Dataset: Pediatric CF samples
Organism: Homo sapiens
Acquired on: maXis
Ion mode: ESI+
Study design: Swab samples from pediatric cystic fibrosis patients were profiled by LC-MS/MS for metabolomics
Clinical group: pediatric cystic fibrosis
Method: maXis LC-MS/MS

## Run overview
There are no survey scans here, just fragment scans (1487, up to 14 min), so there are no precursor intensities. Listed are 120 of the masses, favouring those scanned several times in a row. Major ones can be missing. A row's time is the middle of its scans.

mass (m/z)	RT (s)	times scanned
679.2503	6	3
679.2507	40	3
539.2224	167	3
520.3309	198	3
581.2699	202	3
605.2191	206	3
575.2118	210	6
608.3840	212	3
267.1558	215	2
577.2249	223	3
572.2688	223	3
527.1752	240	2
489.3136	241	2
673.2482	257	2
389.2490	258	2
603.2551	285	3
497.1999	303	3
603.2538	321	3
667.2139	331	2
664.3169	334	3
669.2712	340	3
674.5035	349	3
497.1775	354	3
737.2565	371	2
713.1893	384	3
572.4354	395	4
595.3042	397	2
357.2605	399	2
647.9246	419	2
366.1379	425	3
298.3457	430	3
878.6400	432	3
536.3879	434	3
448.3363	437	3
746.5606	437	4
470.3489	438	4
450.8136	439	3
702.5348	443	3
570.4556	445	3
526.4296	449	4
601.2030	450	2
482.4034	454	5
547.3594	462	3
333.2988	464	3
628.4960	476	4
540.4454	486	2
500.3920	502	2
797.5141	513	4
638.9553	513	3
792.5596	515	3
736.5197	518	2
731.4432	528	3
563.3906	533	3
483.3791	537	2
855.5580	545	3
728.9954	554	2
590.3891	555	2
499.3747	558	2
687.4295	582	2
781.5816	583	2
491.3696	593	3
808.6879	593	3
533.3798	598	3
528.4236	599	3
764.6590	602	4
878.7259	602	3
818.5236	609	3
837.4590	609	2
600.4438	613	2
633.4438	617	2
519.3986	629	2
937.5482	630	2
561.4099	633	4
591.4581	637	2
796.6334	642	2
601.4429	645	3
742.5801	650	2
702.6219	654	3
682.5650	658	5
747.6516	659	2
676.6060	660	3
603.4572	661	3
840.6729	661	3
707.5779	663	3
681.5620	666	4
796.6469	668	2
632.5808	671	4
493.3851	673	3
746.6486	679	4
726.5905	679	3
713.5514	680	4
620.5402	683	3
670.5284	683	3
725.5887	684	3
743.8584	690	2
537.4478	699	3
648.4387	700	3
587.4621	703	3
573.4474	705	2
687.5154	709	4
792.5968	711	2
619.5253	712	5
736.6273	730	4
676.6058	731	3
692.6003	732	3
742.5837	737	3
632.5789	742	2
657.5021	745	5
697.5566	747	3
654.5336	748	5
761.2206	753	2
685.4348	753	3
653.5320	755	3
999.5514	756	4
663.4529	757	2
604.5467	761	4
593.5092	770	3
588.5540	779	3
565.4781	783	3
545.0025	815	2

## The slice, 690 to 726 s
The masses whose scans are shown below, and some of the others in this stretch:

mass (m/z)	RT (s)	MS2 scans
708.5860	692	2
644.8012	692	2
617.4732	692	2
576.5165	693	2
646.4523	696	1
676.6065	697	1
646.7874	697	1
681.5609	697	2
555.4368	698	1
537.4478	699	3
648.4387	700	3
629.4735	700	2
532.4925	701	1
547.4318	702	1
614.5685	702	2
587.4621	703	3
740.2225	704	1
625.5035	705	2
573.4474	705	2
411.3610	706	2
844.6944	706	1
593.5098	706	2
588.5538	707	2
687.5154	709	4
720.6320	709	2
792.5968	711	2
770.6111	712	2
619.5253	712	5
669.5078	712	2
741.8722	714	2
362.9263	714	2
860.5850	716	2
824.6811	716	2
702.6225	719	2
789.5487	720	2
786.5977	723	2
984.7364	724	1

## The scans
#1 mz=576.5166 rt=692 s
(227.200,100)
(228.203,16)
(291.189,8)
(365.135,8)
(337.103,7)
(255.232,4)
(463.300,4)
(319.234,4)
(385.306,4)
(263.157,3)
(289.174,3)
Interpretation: Tentatively 2-[2-[2-(2-tridecoxyethoxy)ethoxy]ethoxy]ethyl dodecanoate, CCCCCCCCCCCCCOCCOCCOCCOCCOC(=O)CCCCCCCCCCC or a related isomer (C33H66O6, [M+NH4]+). A better scan would help confirm this. (p = 0.50).
Peaks:
- 227.200 = C14H27O2+
- 255.232 = C16H31O2+

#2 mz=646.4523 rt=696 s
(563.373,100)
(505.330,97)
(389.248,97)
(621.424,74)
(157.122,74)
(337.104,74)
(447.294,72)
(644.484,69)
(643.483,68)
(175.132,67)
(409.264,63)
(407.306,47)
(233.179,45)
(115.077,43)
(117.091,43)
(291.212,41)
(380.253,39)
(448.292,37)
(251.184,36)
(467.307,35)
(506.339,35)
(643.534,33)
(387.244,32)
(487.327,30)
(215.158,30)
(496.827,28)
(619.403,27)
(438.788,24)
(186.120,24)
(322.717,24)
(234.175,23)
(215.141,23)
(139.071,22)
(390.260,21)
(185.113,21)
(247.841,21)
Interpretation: Fragments with one fitting formula: 157.122 C9H17O2+, 117.091 C6H13O2+.

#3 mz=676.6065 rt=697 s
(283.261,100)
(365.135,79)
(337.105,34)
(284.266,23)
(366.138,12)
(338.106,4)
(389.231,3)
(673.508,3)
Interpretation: [M+NH4]+ of C39H78O7; probably CCCCCCCCCCCCCCCC(=O)OCCOCCOCCOCCOCCOCCCCCCCCCCCCC or a near isomer.

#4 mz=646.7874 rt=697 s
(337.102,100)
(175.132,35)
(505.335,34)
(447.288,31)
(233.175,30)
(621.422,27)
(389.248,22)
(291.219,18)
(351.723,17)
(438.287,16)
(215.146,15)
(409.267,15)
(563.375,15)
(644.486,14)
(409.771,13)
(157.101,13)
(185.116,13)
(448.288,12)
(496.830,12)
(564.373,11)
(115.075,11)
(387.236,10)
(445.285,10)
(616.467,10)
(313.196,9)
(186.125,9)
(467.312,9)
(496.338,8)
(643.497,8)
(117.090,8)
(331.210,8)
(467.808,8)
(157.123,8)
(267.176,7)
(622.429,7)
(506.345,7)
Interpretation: Fragments with one fitting formula: 157.123 C9H17O2+, 157.101 C12H13+, 115.075 C6H11O2+.

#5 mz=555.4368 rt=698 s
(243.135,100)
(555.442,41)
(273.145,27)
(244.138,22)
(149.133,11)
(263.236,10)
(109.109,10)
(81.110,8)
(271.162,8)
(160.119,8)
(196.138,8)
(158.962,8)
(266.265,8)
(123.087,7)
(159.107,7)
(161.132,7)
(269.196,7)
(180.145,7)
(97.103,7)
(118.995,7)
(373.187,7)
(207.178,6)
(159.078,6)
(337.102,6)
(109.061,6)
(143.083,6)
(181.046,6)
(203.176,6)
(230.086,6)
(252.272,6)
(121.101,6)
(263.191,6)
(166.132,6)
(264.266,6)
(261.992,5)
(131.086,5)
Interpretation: Fragments with one fitting formula: 161.132 C12H17+, 149.133 C11H17+, 131.086 C10H11+, 121.101 C9H13+.

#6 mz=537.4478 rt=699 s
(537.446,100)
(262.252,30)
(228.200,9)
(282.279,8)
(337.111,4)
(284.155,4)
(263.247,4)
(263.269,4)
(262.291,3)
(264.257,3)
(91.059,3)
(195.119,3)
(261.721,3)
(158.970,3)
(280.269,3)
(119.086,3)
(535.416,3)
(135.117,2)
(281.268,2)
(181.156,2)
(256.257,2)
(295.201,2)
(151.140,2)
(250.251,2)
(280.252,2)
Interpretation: Composition C31H62NaO5+; not identified further. This ion alone may not settle the call.

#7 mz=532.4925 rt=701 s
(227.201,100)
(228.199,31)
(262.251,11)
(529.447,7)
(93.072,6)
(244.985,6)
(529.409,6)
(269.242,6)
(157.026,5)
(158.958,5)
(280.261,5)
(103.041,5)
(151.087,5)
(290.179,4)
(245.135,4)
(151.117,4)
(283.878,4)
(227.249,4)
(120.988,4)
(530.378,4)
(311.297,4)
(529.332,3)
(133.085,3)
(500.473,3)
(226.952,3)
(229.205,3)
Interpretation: Ion C31H66NO5+, likely [M+NH4]+ of C31H62O5; structure open. A better scan would help confirm this. (p = 0.92).
Structure candidates for C31H62O5 [M+NH4]+, most likely first:
- 44% 2-[2-(2-tridecoxyethoxy)ethoxy]ethyl dodecanoate, CCCCCCCCCCCCCOCCOCCOCCOC(=O)CCCCCCCCCCC
- 56% not listed
Peaks:
- 227.201 = C14H27O2+

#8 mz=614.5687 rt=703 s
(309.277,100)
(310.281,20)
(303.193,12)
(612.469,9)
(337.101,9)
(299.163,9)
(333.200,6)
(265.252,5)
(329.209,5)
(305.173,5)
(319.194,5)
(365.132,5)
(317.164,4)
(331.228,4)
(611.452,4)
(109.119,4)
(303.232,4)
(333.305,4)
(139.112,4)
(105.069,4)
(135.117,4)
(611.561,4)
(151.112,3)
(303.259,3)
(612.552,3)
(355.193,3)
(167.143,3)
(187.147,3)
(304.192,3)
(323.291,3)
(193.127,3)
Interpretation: Tentative composition C37H76NO5+. A better scan would help confirm this. (p = 0.78).
Peaks:
- 265.252 = C18H33O+
- 309.277 = C20H37O2+

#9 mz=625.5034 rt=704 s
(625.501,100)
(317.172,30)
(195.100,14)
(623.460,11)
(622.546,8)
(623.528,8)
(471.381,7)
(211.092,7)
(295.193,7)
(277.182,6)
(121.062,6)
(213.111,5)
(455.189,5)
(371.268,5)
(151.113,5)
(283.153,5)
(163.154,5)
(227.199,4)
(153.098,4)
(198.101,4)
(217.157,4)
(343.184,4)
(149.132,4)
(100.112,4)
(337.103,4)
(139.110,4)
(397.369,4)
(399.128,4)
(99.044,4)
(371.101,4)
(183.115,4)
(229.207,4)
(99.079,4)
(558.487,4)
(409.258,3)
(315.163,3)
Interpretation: Fragments with one fitting formula: 149.132 C11H17+, 100.112 C6H14N+.

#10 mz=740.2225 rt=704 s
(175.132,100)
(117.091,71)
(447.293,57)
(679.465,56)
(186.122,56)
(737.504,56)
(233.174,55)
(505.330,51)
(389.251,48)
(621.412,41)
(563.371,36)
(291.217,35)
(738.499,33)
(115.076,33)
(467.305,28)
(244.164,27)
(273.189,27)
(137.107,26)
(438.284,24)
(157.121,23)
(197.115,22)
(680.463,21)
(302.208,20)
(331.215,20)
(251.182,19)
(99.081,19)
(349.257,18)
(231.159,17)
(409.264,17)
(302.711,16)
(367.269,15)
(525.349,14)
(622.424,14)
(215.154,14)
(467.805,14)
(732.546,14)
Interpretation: Fragments with one fitting formula: 137.107 C8H13N2+, 117.091 C6H13O2+, 99.081 C6H11O+.

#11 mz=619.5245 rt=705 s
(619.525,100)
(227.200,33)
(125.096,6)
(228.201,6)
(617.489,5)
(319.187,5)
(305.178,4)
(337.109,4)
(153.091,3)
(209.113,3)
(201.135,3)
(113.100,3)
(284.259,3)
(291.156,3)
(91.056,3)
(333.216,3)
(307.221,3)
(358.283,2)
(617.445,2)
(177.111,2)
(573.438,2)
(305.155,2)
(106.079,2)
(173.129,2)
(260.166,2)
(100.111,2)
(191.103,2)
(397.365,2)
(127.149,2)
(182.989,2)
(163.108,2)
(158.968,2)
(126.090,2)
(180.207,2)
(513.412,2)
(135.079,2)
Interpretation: Tentative composition C37H72NaO5+.
Peaks:
- 125.096 = C8H13O+
- 135.079 = C9H11O+
- 153.091 = C9H13O2+
- 163.108 = C9H16NaO+
- 191.103 = C10H16NaO2+
- 227.200 = C14H27O2+
- 397.365 = C25H49O3+
- 619.525 = precursor

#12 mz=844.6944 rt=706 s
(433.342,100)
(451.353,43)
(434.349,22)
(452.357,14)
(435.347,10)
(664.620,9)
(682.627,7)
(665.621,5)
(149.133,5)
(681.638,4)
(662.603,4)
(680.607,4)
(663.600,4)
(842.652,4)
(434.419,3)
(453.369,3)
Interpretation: Tentative composition C58H92NaO2+. The selected precursor is its M+1 isotope peak. (p = 0.73)

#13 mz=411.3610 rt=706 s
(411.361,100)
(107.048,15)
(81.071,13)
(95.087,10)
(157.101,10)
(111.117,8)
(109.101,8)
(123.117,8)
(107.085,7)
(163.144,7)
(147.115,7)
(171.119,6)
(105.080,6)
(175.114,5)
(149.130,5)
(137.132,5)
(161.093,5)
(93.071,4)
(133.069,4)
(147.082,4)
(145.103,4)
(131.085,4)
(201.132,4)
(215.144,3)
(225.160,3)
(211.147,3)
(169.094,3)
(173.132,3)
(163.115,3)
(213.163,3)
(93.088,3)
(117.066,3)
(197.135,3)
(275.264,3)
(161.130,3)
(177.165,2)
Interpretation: Tentative composition C29H47O+.

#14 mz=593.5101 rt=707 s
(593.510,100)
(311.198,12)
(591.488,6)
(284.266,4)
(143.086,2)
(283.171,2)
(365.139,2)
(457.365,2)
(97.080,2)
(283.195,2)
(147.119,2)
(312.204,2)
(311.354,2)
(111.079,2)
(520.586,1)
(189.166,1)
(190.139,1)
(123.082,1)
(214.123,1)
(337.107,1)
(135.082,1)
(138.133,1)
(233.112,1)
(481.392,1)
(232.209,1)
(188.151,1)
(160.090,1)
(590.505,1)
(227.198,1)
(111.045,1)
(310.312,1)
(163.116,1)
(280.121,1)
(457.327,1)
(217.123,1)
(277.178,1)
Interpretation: Tentative composition C35H70NaO5+. This ion alone may not settle the call.

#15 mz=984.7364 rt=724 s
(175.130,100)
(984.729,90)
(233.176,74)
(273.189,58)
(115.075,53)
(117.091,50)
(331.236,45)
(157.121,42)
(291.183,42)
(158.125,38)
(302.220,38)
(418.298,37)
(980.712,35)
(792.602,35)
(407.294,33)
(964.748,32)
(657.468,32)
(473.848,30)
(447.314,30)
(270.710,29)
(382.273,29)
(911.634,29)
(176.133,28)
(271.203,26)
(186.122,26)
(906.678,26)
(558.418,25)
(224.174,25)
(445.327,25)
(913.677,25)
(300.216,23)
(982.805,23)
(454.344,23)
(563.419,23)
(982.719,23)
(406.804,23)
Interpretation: Fragments with one fitting formula: 117.091 C6H13O2+, 115.075 C6H11O2+.

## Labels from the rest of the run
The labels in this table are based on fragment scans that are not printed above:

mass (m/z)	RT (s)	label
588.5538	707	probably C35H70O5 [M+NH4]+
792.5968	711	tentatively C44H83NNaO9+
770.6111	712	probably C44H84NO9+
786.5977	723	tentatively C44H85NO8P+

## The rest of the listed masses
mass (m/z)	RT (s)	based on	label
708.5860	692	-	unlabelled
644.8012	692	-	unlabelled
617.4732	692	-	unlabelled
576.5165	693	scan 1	tentatively 2-[2-[2-(2-tridecoxyethoxy)ethoxy]ethoxy]ethyl dodecanoate or an isomer, C33H66O6 [M+NH4]+, usually a lab contaminant
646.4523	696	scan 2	unlabelled
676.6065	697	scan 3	likely CCCCCCCCCCCCCCCC(=O)OCCOCCOCCOCCOCCOCCCCCCCCCCCCC or an isomer, C39H78O7 [M+NH4]+, usually a lab contaminant
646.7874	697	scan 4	unlabelled
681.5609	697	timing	probably [M+Na]+ of the molecule that gives 676.6065 (C39H78O7), usually a lab contaminant
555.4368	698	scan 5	unlabelled
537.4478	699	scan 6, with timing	probably [M+Na]+ of the molecule that gives 532.4925 (C31H62O5)
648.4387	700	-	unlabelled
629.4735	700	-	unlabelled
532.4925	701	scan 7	probably C31H62O5 [M+NH4]+
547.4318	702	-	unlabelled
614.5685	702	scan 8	tentatively C37H76NO5+
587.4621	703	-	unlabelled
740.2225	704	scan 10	unlabelled
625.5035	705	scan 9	unlabelled
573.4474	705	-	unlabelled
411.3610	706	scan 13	tentatively C29H47O+
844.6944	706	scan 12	perhaps an isotope peak of C58H92NaO2+
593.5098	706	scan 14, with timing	probably [M+Na]+ of the molecule that gives 588.5538 (C35H70O5)
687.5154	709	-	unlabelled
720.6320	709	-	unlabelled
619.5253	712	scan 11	tentatively C37H72NaO5+
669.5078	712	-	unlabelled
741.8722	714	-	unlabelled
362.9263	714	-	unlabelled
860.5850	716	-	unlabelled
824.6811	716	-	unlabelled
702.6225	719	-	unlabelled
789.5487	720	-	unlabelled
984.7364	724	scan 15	unlabelled

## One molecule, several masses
- At 697 s, 2 masses probably come from one molecule, likely CCCCCCCCCCCCCCCC(=O)OCCOCCOCCOCCOCCOCCCCCCCCCCCCC or an isomer (C39H78O7), usually a lab contaminant: 676.6065 [M+NH4]+ and 681.5609 [M+Na]+.
- At 701 s, 2 masses probably come from one molecule, C31H62O5: 532.4925 [M+NH4]+ and 537.4478 [M+Na]+.
- At 707 s, 2 masses probably come from one molecule, C35H70O5: 588.5538 [M+NH4]+ and 593.5098 [M+Na]+.